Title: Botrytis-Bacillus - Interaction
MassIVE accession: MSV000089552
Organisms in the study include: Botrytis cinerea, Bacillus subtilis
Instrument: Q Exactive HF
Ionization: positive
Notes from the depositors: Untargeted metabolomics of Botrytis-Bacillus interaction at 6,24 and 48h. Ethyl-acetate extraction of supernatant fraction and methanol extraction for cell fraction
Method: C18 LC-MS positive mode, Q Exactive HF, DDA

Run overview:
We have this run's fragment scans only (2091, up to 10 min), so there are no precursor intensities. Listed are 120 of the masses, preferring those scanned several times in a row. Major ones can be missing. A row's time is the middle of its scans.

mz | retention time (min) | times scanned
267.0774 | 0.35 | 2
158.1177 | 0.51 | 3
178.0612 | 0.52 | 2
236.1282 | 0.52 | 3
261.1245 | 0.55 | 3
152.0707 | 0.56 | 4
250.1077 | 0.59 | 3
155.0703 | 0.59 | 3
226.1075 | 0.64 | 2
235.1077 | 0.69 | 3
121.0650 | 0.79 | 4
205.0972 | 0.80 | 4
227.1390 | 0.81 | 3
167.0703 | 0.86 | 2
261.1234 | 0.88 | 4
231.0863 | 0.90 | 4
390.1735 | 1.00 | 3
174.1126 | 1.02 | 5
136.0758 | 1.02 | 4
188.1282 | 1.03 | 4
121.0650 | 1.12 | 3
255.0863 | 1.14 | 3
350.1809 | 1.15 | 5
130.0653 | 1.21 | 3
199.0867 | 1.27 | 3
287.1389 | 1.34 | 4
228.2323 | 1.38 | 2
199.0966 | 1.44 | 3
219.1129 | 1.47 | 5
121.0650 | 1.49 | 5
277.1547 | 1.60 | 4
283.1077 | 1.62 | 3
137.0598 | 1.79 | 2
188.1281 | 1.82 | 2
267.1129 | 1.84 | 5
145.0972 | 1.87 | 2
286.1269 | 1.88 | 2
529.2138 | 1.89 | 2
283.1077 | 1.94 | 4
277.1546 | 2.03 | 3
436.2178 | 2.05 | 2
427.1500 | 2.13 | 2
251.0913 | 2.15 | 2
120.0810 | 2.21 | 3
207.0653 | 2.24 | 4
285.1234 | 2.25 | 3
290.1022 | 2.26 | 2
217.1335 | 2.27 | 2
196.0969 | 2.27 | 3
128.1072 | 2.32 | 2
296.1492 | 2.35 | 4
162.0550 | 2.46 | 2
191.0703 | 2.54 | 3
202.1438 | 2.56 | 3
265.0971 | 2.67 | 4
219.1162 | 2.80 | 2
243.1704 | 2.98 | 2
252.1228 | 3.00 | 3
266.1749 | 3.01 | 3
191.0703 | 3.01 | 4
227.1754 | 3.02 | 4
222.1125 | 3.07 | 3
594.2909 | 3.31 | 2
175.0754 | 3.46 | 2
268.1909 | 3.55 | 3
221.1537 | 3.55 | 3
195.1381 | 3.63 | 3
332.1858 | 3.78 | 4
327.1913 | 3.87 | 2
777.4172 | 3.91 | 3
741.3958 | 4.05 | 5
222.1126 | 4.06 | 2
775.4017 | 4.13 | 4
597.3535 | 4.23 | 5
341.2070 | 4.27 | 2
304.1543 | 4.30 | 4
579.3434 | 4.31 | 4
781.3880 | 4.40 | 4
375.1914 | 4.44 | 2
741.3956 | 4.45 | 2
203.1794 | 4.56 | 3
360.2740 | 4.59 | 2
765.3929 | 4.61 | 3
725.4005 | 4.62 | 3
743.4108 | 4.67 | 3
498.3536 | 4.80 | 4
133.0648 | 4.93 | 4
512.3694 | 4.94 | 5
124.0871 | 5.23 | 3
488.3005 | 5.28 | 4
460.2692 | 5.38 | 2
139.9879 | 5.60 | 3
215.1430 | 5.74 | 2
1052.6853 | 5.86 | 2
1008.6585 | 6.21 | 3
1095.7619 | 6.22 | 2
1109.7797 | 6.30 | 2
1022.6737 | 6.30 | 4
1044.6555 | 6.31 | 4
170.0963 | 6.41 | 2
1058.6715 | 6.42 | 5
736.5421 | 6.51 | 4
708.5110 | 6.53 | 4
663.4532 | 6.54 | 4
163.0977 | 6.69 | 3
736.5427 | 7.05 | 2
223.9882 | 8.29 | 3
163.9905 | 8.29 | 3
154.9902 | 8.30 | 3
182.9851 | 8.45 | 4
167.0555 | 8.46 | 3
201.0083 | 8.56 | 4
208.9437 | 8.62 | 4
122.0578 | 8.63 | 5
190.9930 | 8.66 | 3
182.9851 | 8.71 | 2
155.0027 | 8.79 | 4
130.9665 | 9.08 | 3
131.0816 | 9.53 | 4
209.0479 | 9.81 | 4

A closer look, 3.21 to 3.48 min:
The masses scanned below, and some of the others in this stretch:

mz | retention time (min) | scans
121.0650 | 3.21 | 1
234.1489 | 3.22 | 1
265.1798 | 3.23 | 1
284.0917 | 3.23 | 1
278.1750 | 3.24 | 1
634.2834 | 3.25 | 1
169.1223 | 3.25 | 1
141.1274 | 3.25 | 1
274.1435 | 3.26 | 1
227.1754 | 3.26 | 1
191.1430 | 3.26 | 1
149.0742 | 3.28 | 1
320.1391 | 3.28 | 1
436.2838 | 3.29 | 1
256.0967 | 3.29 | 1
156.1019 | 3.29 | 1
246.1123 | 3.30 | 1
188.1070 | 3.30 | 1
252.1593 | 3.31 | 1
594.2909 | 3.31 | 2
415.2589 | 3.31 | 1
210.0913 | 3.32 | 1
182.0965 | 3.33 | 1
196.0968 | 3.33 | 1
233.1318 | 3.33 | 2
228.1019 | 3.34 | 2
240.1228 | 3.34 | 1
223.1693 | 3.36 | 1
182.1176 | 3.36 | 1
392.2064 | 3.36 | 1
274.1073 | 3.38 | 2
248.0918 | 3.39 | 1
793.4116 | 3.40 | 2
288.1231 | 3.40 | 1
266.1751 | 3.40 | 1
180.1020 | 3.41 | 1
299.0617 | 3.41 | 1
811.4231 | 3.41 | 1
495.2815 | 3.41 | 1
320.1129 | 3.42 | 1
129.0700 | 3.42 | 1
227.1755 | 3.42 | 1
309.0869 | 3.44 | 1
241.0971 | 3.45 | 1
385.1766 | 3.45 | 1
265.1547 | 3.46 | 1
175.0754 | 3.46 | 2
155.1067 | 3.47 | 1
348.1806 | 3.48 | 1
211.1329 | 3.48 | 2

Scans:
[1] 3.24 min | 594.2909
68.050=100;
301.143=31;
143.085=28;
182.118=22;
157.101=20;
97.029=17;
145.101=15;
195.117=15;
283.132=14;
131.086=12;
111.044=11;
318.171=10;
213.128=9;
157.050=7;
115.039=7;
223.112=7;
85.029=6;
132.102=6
Formula candidates: C30H44NO11+ 0.79. If C30H44NO11+: fragments: 318.171 C18H24NO4+, 301.143 C18H21O4+, 223.112 C16H15O+, 213.128 C15H17O+, 195.117 C15H15+, 182.118 C10H16NO2+, 157.101 C12H13+, 157.050 C7H9O4+, 145.101 C11H13+, 143.085 C11H11+, 131.086 C10H11+, 115.039 C5H7O3+, 111.044 C6H7O2+, 97.029 C5H5O2+, 85.029 C4H5O2+. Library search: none.

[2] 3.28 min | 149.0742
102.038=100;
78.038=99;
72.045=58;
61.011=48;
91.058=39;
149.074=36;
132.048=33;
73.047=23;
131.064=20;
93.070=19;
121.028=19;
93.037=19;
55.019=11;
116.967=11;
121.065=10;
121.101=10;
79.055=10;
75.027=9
The ion is C5H13N2OS+. Class: Carboxylic acids and derivatives. Possibly formed in the source.
Fragment ions:
- 55.019 C3H3O+
- 61.011 C2H5S+ (C3H8N2O lost)
- 72.045 C3H6NO+ (C2H7NS lost)
- 75.027 C3H7S+ (C2H6N2O lost)
- 78.038 C2H8NS+ (C3H5NO lost)
- 91.058 C4H11S+ (CH2N2O lost)
- 93.037 C3H9OS+ (C2H4N2 lost)
- 102.038 C4H8NS+ (CH5NO lost)
- 131.064 C5H11N2S+ (H2O lost)
- 132.048 C5H10NOS+ (NH3 lost)
- 149.074 C5H13N2OS+ precursor

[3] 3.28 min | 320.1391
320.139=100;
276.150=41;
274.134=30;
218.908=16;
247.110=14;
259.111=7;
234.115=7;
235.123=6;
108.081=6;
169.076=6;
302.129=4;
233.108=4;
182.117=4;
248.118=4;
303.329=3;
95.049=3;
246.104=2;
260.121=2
The ion is C19H18N3O2+.
Fragment ions:
- 95.049 C6H7O+
- 108.081 C7H10N+
- 169.076 C11H9N2+
- 233.108 C16H13N2+ (C3H5NO2 lost)
- 234.115 C16H14N2+•
- 235.123 C16H15N2+ (C3H3NO2 lost)
- 248.118 C16H14N3+ (C3H4O2 lost)
- 259.111 C17H13N3+•
- 274.134 C18H16N3+ (CH2O2 lost)
- 276.150 C18H18N3+ (CO2 lost)
- 302.129 C19H16N3O+ (H2O lost)
- 320.139 C19H18N3O2+ precursor

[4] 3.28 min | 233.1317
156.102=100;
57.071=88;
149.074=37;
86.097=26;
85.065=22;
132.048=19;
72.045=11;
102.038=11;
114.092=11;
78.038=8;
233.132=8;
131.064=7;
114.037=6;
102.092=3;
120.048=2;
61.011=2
Likely formula C10H20N2O2S ([M+H]+, ion C10H21N2O2S+).
Ranked candidates for C10H20N2O2S [M+H]+:
- 15% CCC(C)C(=O)NCCC(=O)NCCS (in silico)
- 85% none of these
Fragment ions:
- 57.071 C4H9+
- 72.045 C3H6NO+
- 78.038 C2H8NS+
- 85.065 C5H9O+
- 86.097 C5H12N+
- 102.038 C4H8NS+
- 114.037 C5H8NS+
- 114.092 C6H12NO+
- 131.064 C5H11N2S+
- 132.048 C5H10NOS+
- 149.074 C5H13N2OS+ (C5H8O lost)
- 156.102 C8H14NO2+ (C2H7NS lost)
- 233.132 C10H21N2O2S+ precursor

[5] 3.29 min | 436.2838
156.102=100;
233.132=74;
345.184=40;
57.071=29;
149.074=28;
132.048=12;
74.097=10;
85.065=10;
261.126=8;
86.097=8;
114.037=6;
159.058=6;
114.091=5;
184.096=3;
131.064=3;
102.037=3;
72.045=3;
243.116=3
By mass alone: 156.102 C8H14NO2+, 86.097 C5H12N+, 85.065 C5H9O+, 74.097 C4H12N+, 57.071 C4H9+. No confident formula. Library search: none.

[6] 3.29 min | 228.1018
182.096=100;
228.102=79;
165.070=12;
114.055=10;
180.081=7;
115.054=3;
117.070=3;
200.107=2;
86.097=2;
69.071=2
The ion is C14H14NO2+.
Fragment ions:
- 114.055 C5H8NO2+
- 165.070 C13H9+ (CH5NO2 lost)
- 180.081 C13H10N+ (CH4O2 lost)
- 182.096 C13H12N+ (CH2O2 lost)
- 228.102 C14H14NO2+ precursor

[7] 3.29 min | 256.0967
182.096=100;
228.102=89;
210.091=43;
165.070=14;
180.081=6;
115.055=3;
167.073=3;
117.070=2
Likely formula C15H13NO3 ([M+H]+, ion C15H14NO3+).
Ranked candidates for C15H13NO3 [M+H]+:
- 16% O=Cc1ccc2n1C(Cc1ccccc1)C(=O)OC2
- 84% none of these
Fragment ions:
- 165.070 C13H9+ (C2H5NO3 lost)
- 180.081 C13H10N+ (C2H4O3 lost)
- 182.096 C13H12N+ (C2H2O3 lost)
- 210.091 C14H12NO+ (CH2O2 lost)
- 228.102 C14H14NO2+ (CO lost)

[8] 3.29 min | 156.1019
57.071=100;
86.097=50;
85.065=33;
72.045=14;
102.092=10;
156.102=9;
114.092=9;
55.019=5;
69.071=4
The ion is C8H14NO2+. Possibly formed in the source.
Fragment ions:
- 55.019 C3H3O+
- 57.071 C4H9+ (C4H5NO2 lost)
- 69.071 C5H9+ (C3H5NO2 lost)
- 72.045 C3H6NO+ (C5H8O lost)
- 85.065 C5H9O+ (C3H5NO lost)
- 86.097 C5H12N+ (C3H2O2 lost)
- 102.092 C5H12NO+ (C3H2O lost)
- 114.092 C6H12NO+ (C2H2O lost)
- 156.102 C8H14NO2+ precursor

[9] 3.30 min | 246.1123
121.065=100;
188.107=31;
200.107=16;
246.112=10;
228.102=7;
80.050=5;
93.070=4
The ion is C14H16NO3+.
Fragment ions:
- 80.050 C5H6N+
- 121.065 C8H9O+
- 188.107 C12H14NO+ (C2H2O2 lost)
- 200.107 C13H14NO+ (CH2O2 lost)
- 228.102 C14H14NO2+ (H2O lost)
- 246.112 C14H16NO3+ precursor

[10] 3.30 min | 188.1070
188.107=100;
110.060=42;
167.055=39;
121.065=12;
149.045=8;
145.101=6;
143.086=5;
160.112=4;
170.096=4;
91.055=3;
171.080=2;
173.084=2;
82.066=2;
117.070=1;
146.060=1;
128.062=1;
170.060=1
Likely formula C12H13NO ([M+H]+, ion C12H14NO+). This scan alone may not settle the call.
Fragment ions:
- 82.066 C5H8N+
- 91.055 C7H7+ (C5H7NO lost)
- 110.060 C6H8NO+ (C6H6 lost)
- 121.065 C8H9O+ (C4H5N lost)
- 143.086 C11H11+ (CH3NO lost)
- 145.101 C11H13+ (HNCO lost)
- 160.112 C11H14N+ (CO lost)
- 170.096 C12H12N+ (H2O lost)
- 171.080 C12H11O+ (NH3 lost)
- 188.107 C12H14NO+ precursor

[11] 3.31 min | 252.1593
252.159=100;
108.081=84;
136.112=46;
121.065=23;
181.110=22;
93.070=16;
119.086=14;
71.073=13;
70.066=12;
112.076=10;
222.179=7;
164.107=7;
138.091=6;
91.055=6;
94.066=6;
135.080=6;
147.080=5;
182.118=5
The ion is C14H22NO3+.
Fragment ions:
- 70.066 C4H8N+
- 91.055 C7H7+
- 93.070 C7H9+
- 94.066 C6H8N+
- 108.081 C7H10N+
- 112.076 C6H10NO+
- 119.086 C9H11+
- 121.065 C8H9O+
- 135.080 C9H11O+
- 136.112 C9H14N+
- 138.091 C8H12NO+
- 147.080 C10H11O+
- 164.107 C10H14NO+ (C4H8O2 lost)
- 181.110 C10H15NO2+•
- 182.118 C10H16NO2+ (C4H6O lost)
- 252.159 C14H22NO3+ precursor

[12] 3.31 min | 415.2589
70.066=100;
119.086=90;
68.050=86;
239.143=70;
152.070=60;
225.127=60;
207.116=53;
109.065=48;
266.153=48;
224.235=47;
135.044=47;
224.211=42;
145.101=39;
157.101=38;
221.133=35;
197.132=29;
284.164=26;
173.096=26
By mass alone: 145.101 C11H13+, 119.086 C9H11+, 109.065 C7H9O+, 70.066 C4H8N+, 68.050 C4H6N+. Possible markers: 70.066 (proline immonium). No confident formula. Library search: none.

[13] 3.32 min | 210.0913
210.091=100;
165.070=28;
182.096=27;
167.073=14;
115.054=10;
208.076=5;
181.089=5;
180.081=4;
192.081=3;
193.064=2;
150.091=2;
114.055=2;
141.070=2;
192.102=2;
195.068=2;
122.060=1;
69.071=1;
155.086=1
The ion is C14H12NO+.
Fragment ions:
- 115.054 C9H7+ (C5H5NO lost)
- 122.060 C7H8NO+ (C7H4 lost)
- 141.070 C11H9+ (C3H3NO lost)
- 165.070 C13H9+ (CH3NO lost)
- 167.073 C12H9N+•
- 180.081 C13H10N+ (CH2O lost)
- 181.089 C13H11N+•
- 182.096 C13H12N+ (CO lost)
- 192.081 C14H10N+ (H2O lost)
- 193.064 C14H9O+ (NH3 lost)
- 210.091 C14H12NO+ precursor

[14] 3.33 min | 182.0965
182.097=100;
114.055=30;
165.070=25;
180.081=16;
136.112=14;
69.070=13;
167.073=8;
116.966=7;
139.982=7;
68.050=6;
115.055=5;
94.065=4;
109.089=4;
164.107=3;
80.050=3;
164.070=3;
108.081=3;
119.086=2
Likely formula C13H11N ([M+H]+, ion C13H12N+).

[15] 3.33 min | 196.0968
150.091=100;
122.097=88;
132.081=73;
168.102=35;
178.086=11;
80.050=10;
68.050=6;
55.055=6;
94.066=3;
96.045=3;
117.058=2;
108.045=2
Tentatively 2-(2-formylpyrrol-1-yl)-3-methylbutanoic acid, CC(C)C(C(=O)O)n1cccc1C=O (C10H13NO3, [M+H]+).
Ranked candidates for C10H13NO3 [M+H]+:
- 56% 2-(2-formylpyrrol-1-yl)-3-methylbutanoic acid, CC(C)C(C(=O)O)n1cccc1C=O
- 4% 5-formyl-4-(2-methylpropyl)-1H-pyrrole-3-carboxylic acid, CC(C)Cc1c(C(=O)O)c[nH]c1C=O
- 3% 3-tert-butyl-4-formyl-1H-pyrrole-2-carboxylic acid, CC(C)(C)c1c(C=O)c[nH]c1C(=O)O
- 37% none of these
Fragment ions:
- 55.055 C4H7+
- 68.050 C4H6N+
- 80.050 C5H6N+
- 122.097 C8H12N+ (C2H2O3 lost)
- 132.081 C9H10N+ (CH2O2 + H2O lost)
- 150.091 C9H12NO+ (CH2O2 lost)
- 168.102 C9H14NO2+ (CO lost)
- 178.086 C10H12NO2+ (H2O lost)

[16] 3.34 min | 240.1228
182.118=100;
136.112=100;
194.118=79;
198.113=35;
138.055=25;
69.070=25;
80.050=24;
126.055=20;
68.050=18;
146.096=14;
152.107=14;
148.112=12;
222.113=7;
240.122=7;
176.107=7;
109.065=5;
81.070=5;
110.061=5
Likely formula C12H17NO4 ([M+H]+, ion C12H18NO4+). Class: Carboxylic acids and derivatives.
Ranked candidates for C12H17NO4 [M+H]+:
- 12% 2-[2-(2-hydroxyacetyl)pyrrol-1-yl]-3-methylpentanoic acid, CCC(C)C(C(=O)O)n1cccc1C(=O)CO
- 88% none of these
Fragment ions:
- 68.050 C4H6N+
- 69.070 C5H9+
- 80.050 C5H6N+
- 81.070 C6H9+
- 109.065 C7H9O+
- 110.061 C6H8NO+
- 126.055 C6H8NO2+
- 136.112 C9H14N+
- 138.055 C7H8NO2+
- 146.096 C10H12N+ (C2H6O4 lost)
- 148.112 C10H14N+ (C2H4O4 lost)
- 152.107 C9H14NO+ (C3H4O3 lost)
- 176.107 C11H14NO+ (CH2O2 + H2O lost)
- 182.118 C10H16NO2+ (C2H2O2 lost)
- 194.118 C11H16NO2+ (CH2O2 lost)
- 198.113 C10H16NO3+ (C2H2O lost)
- 222.113 C12H16NO3+ (H2O lost)
- 240.122 C12H18NO4+ precursor

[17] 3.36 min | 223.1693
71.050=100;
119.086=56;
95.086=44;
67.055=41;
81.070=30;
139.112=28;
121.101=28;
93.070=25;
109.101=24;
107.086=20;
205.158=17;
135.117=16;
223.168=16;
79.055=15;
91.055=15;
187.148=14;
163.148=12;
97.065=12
The ion is C14H23O2+.
Fragment ions:
- 67.055 C5H7+
- 71.050 C4H7O+
- 79.055 C6H7+
- 81.070 C6H9+
- 91.055 C7H7+
- 93.070 C7H9+
- 95.086 C7H11+
- 97.065 C6H9O+
- 107.086 C8H11+
- 109.101 C8H13+
- 119.086 C9H11+
- 121.101 C9H13+
- 135.117 C10H15+ (C4H8O2 lost)
- 139.112 C9H15O+ (C5H8O lost)
- 163.148 C12H19+ (C2H4O2 lost)
- 187.148 C14H19+ (2 H2O lost)
- 223.168 C14H23O2+ precursor

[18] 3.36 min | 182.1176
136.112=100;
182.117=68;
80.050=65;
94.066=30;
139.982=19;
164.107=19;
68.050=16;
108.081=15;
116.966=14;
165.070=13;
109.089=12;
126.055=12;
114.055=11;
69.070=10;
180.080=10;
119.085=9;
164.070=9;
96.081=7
The ion is C10H16NO2+.
Fragment ions:
- 68.050 C4H6N+
- 69.070 C5H9+
- 80.050 C5H6N+
- 94.066 C6H8N+ (C4H8O2 lost)
- 96.081 C6H10N+ (C4H6O2 lost)
- 108.081 C7H10N+ (C3H6O2 lost)
- 114.055 C5H8NO2+ (C5H8 lost)
- 119.085 C9H11+ (CH5NO2 lost)
- 126.055 C6H8NO2+ (C4H8 lost)
- 136.112 C9H14N+ (CH2O2 lost)
- 164.107 C10H14NO+ (H2O lost)
- 182.117 C10H16NO2+ precursor

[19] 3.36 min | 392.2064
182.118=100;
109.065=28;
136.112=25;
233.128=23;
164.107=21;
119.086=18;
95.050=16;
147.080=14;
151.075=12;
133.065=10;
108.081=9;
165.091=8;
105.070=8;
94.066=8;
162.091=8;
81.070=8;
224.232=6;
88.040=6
Tentative composition C21H30NO6+.
Fragment ions:
- 81.070 C6H9+
- 88.040 C3H6NO2+
- 94.066 C6H8N+
- 95.050 C6H7O+
- 105.070 C8H9+
- 108.081 C7H10N+
- 109.065 C7H9O+
- 119.086 C9H11+
- 133.065 C9H9O+
- 136.112 C9H14N+
- 147.080 C10H11O+
- 151.075 C9H11O2+
- 162.091 C10H12NO+
- 164.107 C10H14NO+
- 165.091 C10H13O2+
- 182.118 C10H16NO2+

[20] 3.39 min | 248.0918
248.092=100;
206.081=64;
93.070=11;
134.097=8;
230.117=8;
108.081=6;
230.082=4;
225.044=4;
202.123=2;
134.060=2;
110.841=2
Likely formula C13H13NO4 ([M+H]+, ion C13H14NO4+). This scan alone may not settle the call.
Fragment ions:
- 93.070 C7H9+
- 108.081 C7H10N+
- 134.097 C9H12N+
- 206.081 C11H12NO3+ (C2H2O lost)
- 230.082 C13H12NO3+ (H2O lost)
- 248.092 C13H14NO4+ precursor

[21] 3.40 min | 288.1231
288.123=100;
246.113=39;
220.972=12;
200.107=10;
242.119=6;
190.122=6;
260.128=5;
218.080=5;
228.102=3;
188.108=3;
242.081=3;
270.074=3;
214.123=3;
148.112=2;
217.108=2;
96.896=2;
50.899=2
Likely formula C16H17NO4 ([M+H]+, ion C16H18NO4+).
Fragment ions:
- 148.112 C10H14N+
- 188.108 C12H14NO+
- 190.122 C12H16NO+ (C4H2O3 lost)
- 200.107 C13H14NO+ (C3H4O3 lost)
- 214.123 C14H16NO+ (C2H2O3 lost)
- 228.102 C14H14NO2+ (C2H4O2 lost)
- 242.081 C14H12NO3+ (C2H6O lost)
- 242.119 C15H16NO2+ (CH2O2 lost)
- 246.113 C14H16NO3+ (C2H2O lost)
- 260.128 C15H18NO3+ (CO lost)
- 288.123 C16H18NO4+ precursor

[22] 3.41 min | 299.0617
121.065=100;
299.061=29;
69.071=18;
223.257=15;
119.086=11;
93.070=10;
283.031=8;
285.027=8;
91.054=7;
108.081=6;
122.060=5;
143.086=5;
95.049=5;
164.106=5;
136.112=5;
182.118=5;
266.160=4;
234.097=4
Formula candidates: C13H16ClN2O2S+ 0.78; C10H11N4O7+ 0.15. Top candidate: [M+H]+ of C13H15ClN2O2S. If C13H16ClN2O2S+: peaks explained: 283.031 C12H12ClN2O2S+, 143.086 C11H11+, 136.112 C9H14N+, 122.060 C7H8NO+, 121.065 C8H9O+, 119.086 C9H11+, 108.081 C7H10N+, 95.049 C6H7O+, 93.070 C7H9+, 91.054 C7H7+, 69.071 C5H9+. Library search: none.

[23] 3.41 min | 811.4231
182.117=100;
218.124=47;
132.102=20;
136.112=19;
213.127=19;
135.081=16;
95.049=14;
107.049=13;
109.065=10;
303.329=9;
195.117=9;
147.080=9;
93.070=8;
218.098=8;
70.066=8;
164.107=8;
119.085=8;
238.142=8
By mass alone: 136.112 C9H14N+, 135.081 C9H11O+, 132.102 C6H14NO2+, 119.085 C9H11+, 109.065 C7H9O+, 107.049 C7H7O+, 95.049 C6H7O+, 93.070 C7H9+, 70.066 C4H8N+. No confident formula. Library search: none.

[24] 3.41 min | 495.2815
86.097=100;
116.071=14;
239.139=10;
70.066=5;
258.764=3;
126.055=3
Tentative composition C24H39N4O7+.
Fragment ions:
- 70.066 C4H8N+
- 86.097 C5H12N+
- 116.071 C5H10NO2+
- 239.139 C12H19N2O3+

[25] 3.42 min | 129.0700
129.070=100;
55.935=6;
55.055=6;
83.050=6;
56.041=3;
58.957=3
The ion is C10H9+. Possibly formed in the source.

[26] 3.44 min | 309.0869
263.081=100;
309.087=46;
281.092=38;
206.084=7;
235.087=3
[M+H]+ of C17H12N2O4, probably Flazin, O=C(O)c1cc2c([nH]c3ccccc32)c(-c2ccc(CO)o2)n1.
Ranked candidates for C17H12N2O4 [M+H]+:
- 76% Flazin, O=C(O)c1cc2c([nH]c3ccccc32)c(-c2ccc(CO)o2)n1
- 24% none of these
Fragment ions:
- 263.081 C16H11N2O2+ (CH2O2 lost)
- 281.092 C16H13N2O3+ (CO lost)
- 309.087 C17H13N2O4+ precursor

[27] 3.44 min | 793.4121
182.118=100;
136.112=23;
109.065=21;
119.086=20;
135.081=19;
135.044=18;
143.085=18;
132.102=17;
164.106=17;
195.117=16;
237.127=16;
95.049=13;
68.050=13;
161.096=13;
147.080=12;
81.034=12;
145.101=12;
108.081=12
By mass alone: 145.101 C11H13+, 143.085 C11H11+, 136.112 C9H14N+, 135.081 C9H11O+, 132.102 C6H14NO2+, 119.086 C9H11+, 109.065 C7H9O+, 108.081 C7H10N+, 95.049 C6H7O+, 81.034 C5H5O+, 68.050 C4H6N+. No confident formula. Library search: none.

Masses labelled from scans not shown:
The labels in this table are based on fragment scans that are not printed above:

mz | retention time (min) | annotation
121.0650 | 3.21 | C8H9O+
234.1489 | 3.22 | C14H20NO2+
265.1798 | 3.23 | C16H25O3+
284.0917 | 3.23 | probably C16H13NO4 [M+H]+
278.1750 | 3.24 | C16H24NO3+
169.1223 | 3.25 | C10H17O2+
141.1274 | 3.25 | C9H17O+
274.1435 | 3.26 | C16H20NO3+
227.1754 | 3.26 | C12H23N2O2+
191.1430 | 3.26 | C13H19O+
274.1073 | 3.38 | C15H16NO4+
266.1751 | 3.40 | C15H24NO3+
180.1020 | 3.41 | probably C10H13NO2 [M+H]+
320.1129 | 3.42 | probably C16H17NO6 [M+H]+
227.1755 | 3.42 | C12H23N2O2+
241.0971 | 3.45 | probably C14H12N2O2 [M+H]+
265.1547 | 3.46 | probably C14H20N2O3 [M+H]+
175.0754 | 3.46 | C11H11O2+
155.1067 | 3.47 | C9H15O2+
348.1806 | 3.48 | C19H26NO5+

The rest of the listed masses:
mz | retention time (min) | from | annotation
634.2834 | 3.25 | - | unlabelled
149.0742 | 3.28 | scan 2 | C5H13N2OS+
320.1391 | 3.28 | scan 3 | C19H18N3O2+
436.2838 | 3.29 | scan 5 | unlabelled
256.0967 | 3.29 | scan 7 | probably C15H13NO3 [M+H]+
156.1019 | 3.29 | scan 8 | C8H14NO2+
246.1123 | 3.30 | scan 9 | C14H16NO3+
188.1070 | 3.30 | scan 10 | probably C12H13NO [M+H]+
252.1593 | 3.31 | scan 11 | C14H22NO3+
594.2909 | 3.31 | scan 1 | unlabelled
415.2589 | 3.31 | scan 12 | unlabelled
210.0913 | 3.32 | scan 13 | C14H12NO+
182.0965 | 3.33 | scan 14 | probably C13H11N [M+H]+
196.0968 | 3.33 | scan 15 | tentatively 2-(2-formylpyrrol-1-yl)-3-methylbutanoic acid, C10H13NO3 [M+H]+
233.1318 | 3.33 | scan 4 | probably C10H20N2O2S [M+H]+
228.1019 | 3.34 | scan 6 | C14H14NO2+
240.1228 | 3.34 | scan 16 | probably C12H17NO4 [M+H]+
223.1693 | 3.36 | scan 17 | C14H23O2+
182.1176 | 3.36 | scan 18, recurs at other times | C10H16NO2+ (perhaps background, or a peak's tail)
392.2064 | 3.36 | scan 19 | tentatively C21H30NO6+
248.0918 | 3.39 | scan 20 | probably C13H13NO4 [M+H]+
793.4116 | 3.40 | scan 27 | unlabelled
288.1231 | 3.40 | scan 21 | probably C16H17NO4 [M+H]+
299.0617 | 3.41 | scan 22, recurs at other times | unlabelled (perhaps background, or a peak's tail)
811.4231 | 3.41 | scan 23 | unlabelled
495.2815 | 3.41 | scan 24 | tentatively C24H39N4O7+
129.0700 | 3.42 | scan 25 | probably C10H9+
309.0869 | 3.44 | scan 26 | likely Flazin, C17H12N2O4 [M+H]+
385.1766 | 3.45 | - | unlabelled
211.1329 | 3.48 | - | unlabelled